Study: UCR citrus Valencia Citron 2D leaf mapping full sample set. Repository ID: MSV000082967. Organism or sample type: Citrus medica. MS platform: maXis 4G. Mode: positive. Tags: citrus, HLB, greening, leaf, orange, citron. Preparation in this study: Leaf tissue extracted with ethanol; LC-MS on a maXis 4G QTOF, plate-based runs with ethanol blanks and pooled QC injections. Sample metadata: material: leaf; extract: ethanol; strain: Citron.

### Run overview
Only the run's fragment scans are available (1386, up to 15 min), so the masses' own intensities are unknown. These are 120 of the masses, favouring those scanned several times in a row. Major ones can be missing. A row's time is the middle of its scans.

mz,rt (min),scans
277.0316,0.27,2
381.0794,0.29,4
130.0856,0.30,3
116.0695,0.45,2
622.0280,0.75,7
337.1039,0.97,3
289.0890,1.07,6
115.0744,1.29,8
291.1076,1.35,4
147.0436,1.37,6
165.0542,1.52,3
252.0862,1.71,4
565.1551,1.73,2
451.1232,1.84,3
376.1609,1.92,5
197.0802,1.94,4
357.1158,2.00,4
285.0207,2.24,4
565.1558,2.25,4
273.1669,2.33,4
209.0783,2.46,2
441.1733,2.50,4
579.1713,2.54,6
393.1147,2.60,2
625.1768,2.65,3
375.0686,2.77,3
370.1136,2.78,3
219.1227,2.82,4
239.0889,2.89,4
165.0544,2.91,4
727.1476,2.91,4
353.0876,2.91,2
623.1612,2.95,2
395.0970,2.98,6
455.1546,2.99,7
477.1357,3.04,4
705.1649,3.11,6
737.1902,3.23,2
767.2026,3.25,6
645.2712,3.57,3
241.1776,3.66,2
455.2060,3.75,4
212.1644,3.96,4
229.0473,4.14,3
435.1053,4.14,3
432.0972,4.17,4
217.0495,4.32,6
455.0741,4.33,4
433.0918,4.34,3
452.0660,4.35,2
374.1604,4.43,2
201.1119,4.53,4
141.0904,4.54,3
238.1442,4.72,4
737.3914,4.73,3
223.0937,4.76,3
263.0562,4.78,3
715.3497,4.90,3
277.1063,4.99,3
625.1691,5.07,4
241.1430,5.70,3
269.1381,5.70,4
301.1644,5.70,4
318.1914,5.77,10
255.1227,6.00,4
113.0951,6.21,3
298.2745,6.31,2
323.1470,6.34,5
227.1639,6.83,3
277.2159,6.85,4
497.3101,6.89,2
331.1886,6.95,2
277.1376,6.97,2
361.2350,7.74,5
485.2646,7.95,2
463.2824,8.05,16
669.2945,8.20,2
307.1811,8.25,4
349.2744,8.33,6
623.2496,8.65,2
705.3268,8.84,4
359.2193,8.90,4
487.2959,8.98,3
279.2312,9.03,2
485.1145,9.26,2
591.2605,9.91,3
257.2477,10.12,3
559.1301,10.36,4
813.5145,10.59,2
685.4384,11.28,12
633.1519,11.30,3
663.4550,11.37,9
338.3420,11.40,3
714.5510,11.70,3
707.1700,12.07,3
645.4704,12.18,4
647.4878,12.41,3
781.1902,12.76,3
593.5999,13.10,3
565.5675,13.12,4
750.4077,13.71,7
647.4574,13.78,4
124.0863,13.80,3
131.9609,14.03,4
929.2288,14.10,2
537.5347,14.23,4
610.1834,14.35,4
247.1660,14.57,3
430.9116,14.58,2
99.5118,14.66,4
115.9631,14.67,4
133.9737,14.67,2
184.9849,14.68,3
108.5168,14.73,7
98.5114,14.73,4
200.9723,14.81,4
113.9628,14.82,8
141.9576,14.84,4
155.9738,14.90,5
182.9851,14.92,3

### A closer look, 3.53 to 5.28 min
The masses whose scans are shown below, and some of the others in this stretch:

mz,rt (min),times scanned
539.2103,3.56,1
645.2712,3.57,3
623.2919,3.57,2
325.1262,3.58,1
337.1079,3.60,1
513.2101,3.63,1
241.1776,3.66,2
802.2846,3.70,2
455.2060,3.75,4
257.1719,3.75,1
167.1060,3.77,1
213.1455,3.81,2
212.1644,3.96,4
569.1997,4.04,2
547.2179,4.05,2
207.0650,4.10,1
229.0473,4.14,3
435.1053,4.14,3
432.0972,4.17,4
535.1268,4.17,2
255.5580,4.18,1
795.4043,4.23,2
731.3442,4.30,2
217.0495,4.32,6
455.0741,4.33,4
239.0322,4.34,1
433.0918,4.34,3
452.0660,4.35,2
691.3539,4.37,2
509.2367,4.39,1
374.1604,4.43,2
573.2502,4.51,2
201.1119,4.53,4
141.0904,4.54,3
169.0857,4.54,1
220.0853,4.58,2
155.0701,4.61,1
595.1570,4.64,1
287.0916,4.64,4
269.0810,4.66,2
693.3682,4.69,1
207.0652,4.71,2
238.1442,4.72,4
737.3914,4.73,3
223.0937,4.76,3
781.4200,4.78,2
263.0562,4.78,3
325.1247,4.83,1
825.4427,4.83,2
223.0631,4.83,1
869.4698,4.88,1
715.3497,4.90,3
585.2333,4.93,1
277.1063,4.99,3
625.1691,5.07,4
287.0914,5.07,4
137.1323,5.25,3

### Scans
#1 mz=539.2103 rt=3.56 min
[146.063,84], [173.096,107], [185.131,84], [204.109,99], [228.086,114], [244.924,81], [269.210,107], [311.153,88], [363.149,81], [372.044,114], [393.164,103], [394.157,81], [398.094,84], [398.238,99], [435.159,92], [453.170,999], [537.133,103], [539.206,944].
Candidate ion formulas, none certain: C20H36N4O11P+, score 0.08. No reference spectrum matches.

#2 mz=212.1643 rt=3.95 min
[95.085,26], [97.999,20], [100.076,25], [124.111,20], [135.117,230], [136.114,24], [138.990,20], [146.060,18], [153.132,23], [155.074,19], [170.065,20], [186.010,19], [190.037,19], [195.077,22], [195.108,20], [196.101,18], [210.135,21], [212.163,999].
Composition C12H22NO2+; not identified further. Estimated probability 0.97.
Annotated peaks:
  95.085 C7H11+
  100.076 C5H10NO+
  124.111 C8H14N+ (C4H8O2 lost)
  135.117 C10H15+ (C2H7NO2 lost)
  212.163 precursor

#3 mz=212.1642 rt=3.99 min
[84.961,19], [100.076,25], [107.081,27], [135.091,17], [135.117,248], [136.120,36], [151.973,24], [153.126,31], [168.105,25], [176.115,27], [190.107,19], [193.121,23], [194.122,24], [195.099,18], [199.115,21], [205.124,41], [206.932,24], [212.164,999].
Composition C12H22NO2+; not identified further. Estimated probability 0.97.
Annotated peaks:
  100.076 C5H10NO+
  135.117 C10H15+ (C2H7NO2 lost)
  153.126 C10H17O+ (C2H5NO lost)
  212.164 precursor

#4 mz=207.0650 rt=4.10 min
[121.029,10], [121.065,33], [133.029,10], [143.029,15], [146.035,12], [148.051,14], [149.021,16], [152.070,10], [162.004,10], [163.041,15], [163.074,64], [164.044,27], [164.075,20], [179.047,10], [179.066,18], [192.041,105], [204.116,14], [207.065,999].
Likely formula C11H10O4 ([M+H]+, ion C11H11O4+). Estimated probability 0.90.
Annotated peaks:
  121.029 C7H5O2+ (C4H6O2 lost)
  121.065 C8H9O+ (C3H2O3 lost)
  163.074 C10H11O2+ (CO2 lost)
  207.065 precursor
Ranked candidates for C11H10O4 [M+H]+:
  Citropten, COc1cc(OC)c2ccc(=O)oc2c1: 0.26
  Scoparone, COc1cc2ccc(=O)oc2cc1OC: 0.03
  not listed: 0.71

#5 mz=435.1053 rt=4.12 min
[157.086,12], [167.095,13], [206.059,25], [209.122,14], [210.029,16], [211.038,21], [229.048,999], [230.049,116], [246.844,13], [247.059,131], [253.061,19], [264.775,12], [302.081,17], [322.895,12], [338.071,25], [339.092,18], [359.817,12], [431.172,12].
Elutes with scan 4, and together they fit one molecule, C11H10O4, as [M+H]+ there and [2M+Na]+ here. The ion is then C22H20NaO8+.
Annotated peaks:
  247.059 C13H11O5+

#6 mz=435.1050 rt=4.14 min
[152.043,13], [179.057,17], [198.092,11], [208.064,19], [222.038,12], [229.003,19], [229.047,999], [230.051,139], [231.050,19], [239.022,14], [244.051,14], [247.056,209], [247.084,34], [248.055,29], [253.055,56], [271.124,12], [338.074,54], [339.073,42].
Elutes with scan 4, and together they fit one molecule, C11H10O4, as [M+H]+ there and [2M+Na]+ here. That would make the ion C22H20NaO8+.
Annotated peaks:
  229.047 C11H10NaO4+
  247.056 C11H12NaO5+

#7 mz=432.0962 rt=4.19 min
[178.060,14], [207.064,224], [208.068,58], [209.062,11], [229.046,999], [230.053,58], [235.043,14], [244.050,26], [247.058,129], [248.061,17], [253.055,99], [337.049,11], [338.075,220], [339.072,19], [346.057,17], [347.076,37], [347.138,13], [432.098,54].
No formula scored well. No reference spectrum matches.

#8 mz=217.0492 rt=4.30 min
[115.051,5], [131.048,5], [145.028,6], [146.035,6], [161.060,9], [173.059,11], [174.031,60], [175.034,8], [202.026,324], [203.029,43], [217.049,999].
[M+H]+ of Bergapten (C12H8O4); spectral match. COc1c2ccoc2cc2oc(=O)ccc12.
Annotated peaks:
  131.048 C9H7O+ (C3H2O3 lost)
  161.060 C10H9O2+ (C2O2 lost)
  173.059 C11H9O2+ (CO2 lost)
  217.049 precursor

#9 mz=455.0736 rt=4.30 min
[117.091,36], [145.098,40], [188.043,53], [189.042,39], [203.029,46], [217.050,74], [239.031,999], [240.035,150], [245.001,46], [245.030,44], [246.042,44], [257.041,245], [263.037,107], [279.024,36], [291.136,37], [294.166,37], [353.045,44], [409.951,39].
Elutes with scan 8, and together they fit one molecule, C12H8O4, as [M+H]+ there and [2M+Na]+ here. So this ion is probably C24H16NaO8+.
Annotated peaks:
  217.050 C12H9O4+
  239.031 C12H8NaO4+
  245.030 C9H9O8+
  257.041 C12H10NaO5+

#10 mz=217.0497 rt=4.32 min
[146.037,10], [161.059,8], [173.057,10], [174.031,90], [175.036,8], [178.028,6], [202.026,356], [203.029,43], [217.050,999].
Level 2: Bergapten | C12H8O4 | [M+H]+ | COc1c2ccoc2cc2oc(=O)ccc12.
Annotated peaks:
  161.059 C10H9O2+ (C2O2 lost)
  217.050 precursor

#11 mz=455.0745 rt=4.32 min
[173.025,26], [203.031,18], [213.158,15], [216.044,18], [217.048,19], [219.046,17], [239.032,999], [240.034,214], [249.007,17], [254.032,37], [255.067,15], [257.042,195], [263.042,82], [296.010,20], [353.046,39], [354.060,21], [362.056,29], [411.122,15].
Comes out with scan 8, and together they fit one molecule, C12H8O4, as [M+H]+ there and [2M+Na]+ here. The ion is then C24H16NaO8+.

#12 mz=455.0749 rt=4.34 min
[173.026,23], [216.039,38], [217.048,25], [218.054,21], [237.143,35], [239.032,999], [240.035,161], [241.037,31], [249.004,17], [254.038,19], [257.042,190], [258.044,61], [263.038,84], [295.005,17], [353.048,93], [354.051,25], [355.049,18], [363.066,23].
Elutes with scan 8, and together they fit one molecule, C12H8O4, as [M+H]+ there and [2M+Na]+ here. The ion is then C24H16NaO8+.

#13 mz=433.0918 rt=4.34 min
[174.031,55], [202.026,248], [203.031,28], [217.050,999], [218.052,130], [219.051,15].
Comes out with scan 8, and the two masses fit one molecule, C12H8O4, as [M+H]+ there and [2M+H]+ here. That would make the ion C24H17O8+.
Annotated peaks:
  217.050 C12H9O4+

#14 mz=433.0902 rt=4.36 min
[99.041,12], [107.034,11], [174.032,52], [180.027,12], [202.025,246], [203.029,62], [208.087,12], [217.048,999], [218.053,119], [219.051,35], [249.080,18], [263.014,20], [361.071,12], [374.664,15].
Appears at about the same time as scan 8, and the two masses fit one molecule, C12H8O4, as [M+H]+ there and [2M+H]+ here. So this ion is probably C24H17O8+.
Annotated peaks:
  217.048 C12H9O4+

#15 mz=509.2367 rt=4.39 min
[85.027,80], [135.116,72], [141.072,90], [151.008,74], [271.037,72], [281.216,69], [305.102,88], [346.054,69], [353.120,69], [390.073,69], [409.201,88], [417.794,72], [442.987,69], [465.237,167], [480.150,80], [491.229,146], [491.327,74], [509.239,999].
No formula scored well. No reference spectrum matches.

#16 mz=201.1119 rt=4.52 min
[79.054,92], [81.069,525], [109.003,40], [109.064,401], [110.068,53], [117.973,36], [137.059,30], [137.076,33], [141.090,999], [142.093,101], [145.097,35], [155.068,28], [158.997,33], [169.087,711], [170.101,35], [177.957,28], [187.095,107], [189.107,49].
Likely formula C10H16O4 ([M+H]+, ion C10H17O4+). Estimated probability 0.97.
Annotated peaks:
  79.054 C6H7+
  81.069 C6H9+
  109.064 C7H9O+ (C3H8O3 lost)
  141.090 C8H13O2+ (C2H4O2 lost)
  169.087 C9H13O3+ (CH4O lost)
  187.095 C9H15O4+ (CH2 lost)
Ranked candidates for C10H16O4 [M+H]+:
  dimethyl cyclohexanedicarboxylate, COC(=O)C1CCC(C(=O)OC)CC1: 0.21
  dimethyl cyclohexane-1,1-dicarboxylate, COC(=O)C1(C(=O)OC)CCCCC1: 0.08
  dimethyl (1R,2R)-cyclohexane-1,2-dicarboxylate, COC(=O)C1CCCCC1C(=O)OC: 0.04
  dimethyl 3-methylcyclopentane-1,1-dicarboxylate, COC(=O)C1(C(=O)OC)CCC(C)C1: 0.04
  not listed: 0.63

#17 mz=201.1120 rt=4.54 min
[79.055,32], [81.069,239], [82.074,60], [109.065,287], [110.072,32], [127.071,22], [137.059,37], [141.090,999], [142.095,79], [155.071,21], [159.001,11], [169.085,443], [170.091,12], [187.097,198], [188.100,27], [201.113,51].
Likely formula C10H16O4 ([M+H]+, ion C10H17O4+). Estimated probability 0.99.
Annotated peaks:
  81.069 C6H9+
  109.065 C7H9O+ (C3H8O3 lost)
  141.090 C8H13O2+ (C2H4O2 lost)
  169.085 C9H13O3+ (CH4O lost)
  187.097 C9H15O4+ (CH2 lost)
  201.113 precursor
Ranked candidates for C10H16O4 [M+H]+:
  dimethyl cyclohexanedicarboxylate, COC(=O)C1CCC(C(=O)OC)CC1: 0.21
  dimethyl cyclohexane-1,1-dicarboxylate, COC(=O)C1(C(=O)OC)CCCCC1: 0.08
  dimethyl (1R,2R)-cyclohexane-1,2-dicarboxylate, COC(=O)C1CCCCC1C(=O)OC: 0.04
  dimethyl 3-methylcyclopentane-1,1-dicarboxylate, COC(=O)C1(C(=O)OC)CCC(C)C1: 0.04
  not listed: 0.63

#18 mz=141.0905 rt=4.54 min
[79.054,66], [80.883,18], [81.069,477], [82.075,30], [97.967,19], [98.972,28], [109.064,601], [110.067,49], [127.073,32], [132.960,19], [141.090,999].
Composition C8H13O2+; not identified further. Estimated probability 1.00.
Annotated peaks:
  79.054 C6H7+ (C2H6O2 lost)
  81.069 C6H9+ (C2H4O2 lost)
  109.064 C7H9O+ (CH4O lost)
  141.090 precursor

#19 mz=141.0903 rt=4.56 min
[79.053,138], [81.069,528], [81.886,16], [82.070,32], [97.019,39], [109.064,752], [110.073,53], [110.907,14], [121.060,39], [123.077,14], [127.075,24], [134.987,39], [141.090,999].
Composition C8H13O2+; not identified further. Estimated probability 1.00.
Annotated peaks:
  79.053 C6H7+ (C2H6O2 lost)
  81.069 C6H9+ (C2H4O2 lost)
  109.064 C7H9O+ (CH4O lost)
  141.090 precursor

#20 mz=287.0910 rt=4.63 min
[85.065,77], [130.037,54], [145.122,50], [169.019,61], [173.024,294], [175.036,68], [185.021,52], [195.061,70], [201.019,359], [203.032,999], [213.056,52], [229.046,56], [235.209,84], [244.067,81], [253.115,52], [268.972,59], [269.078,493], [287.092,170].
Likely formula C16H14O5 ([M+H]+, ion C16H15O5+). Estimated probability 0.97.
Annotated peaks:
  85.065 C5H9O+
  203.032 C11H7O4+ (C5H8O lost)
  213.056 C13H9O3+ (C3H6O2 lost)
  269.078 C16H13O4+ (H2O lost)
  287.092 precursor
Ranked candidates:
  HY-N3480, C=C(C)C(O)COc1c2occc2cc2ccc(=O)oc12 as [M+H]+: 0.07
  Heraclenol, CC(C)(O)C(O)COc1c2occc2cc2ccc(=O)oc12 as [M+H-H2O]+: 0.06
  9-(2-hydroxy-3-methylbut-2-enoxy)furo[3,2-g]chromen-7-one, CC(C)=C(O)COc1c2occc2cc2ccc(=O)oc12 as [M+H]+: 0.05
  not listed: 0.82

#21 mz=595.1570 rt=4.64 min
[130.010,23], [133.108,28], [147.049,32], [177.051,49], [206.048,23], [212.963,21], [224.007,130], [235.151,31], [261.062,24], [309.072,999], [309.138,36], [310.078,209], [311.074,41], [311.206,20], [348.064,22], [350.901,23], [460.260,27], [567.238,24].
Appears at about the same time as scan 20, and together they fit one molecule, C16H14O5, as [M+H]+ there and [2M+Na]+ here. So this ion is probably C32H28NaO10+.
Annotated peaks:
  177.051 C8H10NaO3+

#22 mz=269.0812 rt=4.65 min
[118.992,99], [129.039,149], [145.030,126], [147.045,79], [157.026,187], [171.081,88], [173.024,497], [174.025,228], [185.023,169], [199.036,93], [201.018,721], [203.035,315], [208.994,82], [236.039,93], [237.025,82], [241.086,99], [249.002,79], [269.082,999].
Appears at about the same time as scan 20, and together they fit one molecule, C16H14O5, as [M+H]+ there and [M+H-H2O]+ here. The ion is then C16H13O4+.
Annotated peaks:
  203.035 C11H7O4+ (C5H6 lost)
  241.086 C15H13O3+ (CO lost)
  269.082 precursor
Ranked candidates:
  Heraclenol, CC(C)(O)C(O)COc1c2occc2cc2ccc(=O)oc12 as [M+H-2H2O]+: 0.22
  HY-N3480, C=C(C)C(O)COc1c2occc2cc2ccc(=O)oc12 as [M+H-H2O]+: 0.09
  Heraclenin, CC1(C)OC1COc1c2occc2cc2ccc(=O)oc12 as [M+H-H2O]+: 0.04
  not listed: 0.65

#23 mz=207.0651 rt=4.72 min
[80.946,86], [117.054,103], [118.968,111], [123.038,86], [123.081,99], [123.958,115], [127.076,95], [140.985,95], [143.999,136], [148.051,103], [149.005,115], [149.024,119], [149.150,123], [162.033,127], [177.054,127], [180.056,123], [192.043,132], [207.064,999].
Likely formula C11H10O4 ([M+H]+, ion C11H11O4+).

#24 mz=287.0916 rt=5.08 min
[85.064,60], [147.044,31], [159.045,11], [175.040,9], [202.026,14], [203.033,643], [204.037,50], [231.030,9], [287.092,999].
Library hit: Oxypeucedanin; C16H14O5; [M+H]+; CC1(C)OC1COc1c2ccoc2cc2oc(=O)ccc12.
Annotated peaks:
  147.044 C9H7O2+
  159.045 C10H7O2+
  175.040 C10H7O3+
  203.033 C11H7O4+ (C5H8O lost)
  287.092 precursor

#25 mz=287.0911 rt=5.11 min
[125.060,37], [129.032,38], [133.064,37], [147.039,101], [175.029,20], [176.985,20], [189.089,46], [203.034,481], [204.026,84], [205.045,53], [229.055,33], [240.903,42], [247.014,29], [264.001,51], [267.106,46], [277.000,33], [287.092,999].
Likely formula C16H14O5 ([M+H]+, ion C16H15O5+). Estimated probability 0.94. Class: Coumarins and derivatives.
Annotated peaks:
  125.060 C7H9O2+
  129.032 C9H5O+
  133.064 C9H9O+
  189.089 C12H13O2+ (C4H2O3 lost)
  203.034 C11H7O4+ (C5H8O lost)
  287.092 precursor
Ranked candidates:
  Oxypeucedanin, CC(C)(O)C(O)COc1c2ccoc2cc2oc(=O)ccc12 as [M+H-H2O]+: 0.09
  4-(1-hydroxy-3-methylbut-3-enoxy)furo[3,2-g]chromen-7-one, C=C(C)CC(O)Oc1c2ccoc2cc2oc(=O)ccc12 as [M+H]+: 0.08
  9-(2-hydroxy-3-methylbut-2-enoxy)furo[3,2-g]chromen-7-one, CC(C)=C(O)COc1c2occc2cc2ccc(=O)oc12 as [M+H]+: 0.05
  Heraclenin, CC1(C)OC1COc1c2occc2cc2ccc(=O)oc12 as [M+H]+: 0.04
  not listed: 0.74

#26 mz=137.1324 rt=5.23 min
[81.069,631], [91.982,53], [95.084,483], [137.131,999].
Composition C10H17+; not identified further. Estimated probability 1.00.
Annotated peaks:
  81.069 C6H9+ (C4H8 lost)
  95.084 C7H11+ (C3H6 lost)
  137.131 precursor

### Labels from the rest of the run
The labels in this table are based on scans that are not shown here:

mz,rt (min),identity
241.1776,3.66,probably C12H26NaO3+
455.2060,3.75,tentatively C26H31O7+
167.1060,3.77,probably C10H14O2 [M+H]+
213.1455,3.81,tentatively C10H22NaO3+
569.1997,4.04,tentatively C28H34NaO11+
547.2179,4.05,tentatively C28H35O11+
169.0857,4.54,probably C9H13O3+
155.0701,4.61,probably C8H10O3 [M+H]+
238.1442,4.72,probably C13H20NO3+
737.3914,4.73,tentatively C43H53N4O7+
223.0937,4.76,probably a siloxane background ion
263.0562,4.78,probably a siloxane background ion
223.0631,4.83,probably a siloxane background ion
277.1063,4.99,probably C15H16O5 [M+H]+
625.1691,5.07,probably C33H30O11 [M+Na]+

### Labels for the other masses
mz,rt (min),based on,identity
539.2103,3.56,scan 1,unknown
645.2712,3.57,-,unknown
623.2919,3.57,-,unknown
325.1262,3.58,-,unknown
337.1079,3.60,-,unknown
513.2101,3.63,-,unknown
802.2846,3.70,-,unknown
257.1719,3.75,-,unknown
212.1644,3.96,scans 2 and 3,C12H22NO2+
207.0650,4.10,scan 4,probably C11H10O4 [M+H]+
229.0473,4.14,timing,probably [M+Na]+ of the molecule that gives 207.0650 (C11H10O4)
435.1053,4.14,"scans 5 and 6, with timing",probably [2M+Na]+ of the molecule that gives 207.0650 (C11H10O4)
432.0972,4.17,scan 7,unknown
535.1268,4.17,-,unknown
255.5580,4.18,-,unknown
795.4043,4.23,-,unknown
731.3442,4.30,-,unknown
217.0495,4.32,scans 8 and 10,"putatively Bergapten, C12H8O4 [M+H]+"
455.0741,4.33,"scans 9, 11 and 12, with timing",probably [2M+Na]+ of the molecule that gives 217.0495 (putatively Bergapten)
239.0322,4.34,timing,probably [M+Na]+ of the molecule that gives 217.0495 (putatively Bergapten)
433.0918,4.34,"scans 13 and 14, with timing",probably [2M+H]+ of the molecule that gives 217.0495 (putatively Bergapten)
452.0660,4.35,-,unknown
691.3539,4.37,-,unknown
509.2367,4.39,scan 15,unknown
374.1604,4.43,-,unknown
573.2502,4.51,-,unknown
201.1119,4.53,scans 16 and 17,probably C10H16O4 [M+H]+
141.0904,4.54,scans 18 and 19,C8H13O2+
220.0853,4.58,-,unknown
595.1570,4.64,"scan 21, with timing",probably [2M+Na]+ of the molecule that gives 287.0916 (C16H14O5)
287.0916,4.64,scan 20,probably C16H14O5 [M+H]+
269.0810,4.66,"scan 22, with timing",probably [M+H-H2O]+ of the molecule that gives 287.0916 (C16H14O5)
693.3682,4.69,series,"likely an ethoxylated polymer, one of a series with steps of C2H4O"
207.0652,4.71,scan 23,probably C11H10O4 [M+H]+
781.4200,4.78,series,"likely an ethoxylated polymer, one of a series with steps of C2H4O"
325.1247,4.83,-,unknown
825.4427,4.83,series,"likely an ethoxylated polymer, one of a series with steps of C2H4O"
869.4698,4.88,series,"likely an ethoxylated polymer, one of a series with steps of C2H4O"
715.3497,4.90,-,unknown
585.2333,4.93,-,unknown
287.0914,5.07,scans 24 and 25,"putatively Oxypeucedanin, C16H14O5 [M+H]+"
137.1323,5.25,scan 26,C10H17+

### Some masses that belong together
- At 4.10 min, 3 masses probably come from one molecule, C11H10O4: 207.0650 [M+H]+, 229.0473 [M+Na]+ and 435.1053 [2M+Na]+.
- At 4.32 min, 4 masses probably come from one molecule, putatively Bergapten (C12H8O4): 217.0495 [M+H]+, 239.0322 [M+Na]+, 433.0918 [2M+H]+ and 455.0741 [2M+Na]+.
- At 4.64 min, 3 masses probably come from one molecule, C16H14O5: 287.0916 [M+H]+, 269.0810 [M+H-H2O]+ and 595.1570 [2M+Na]+.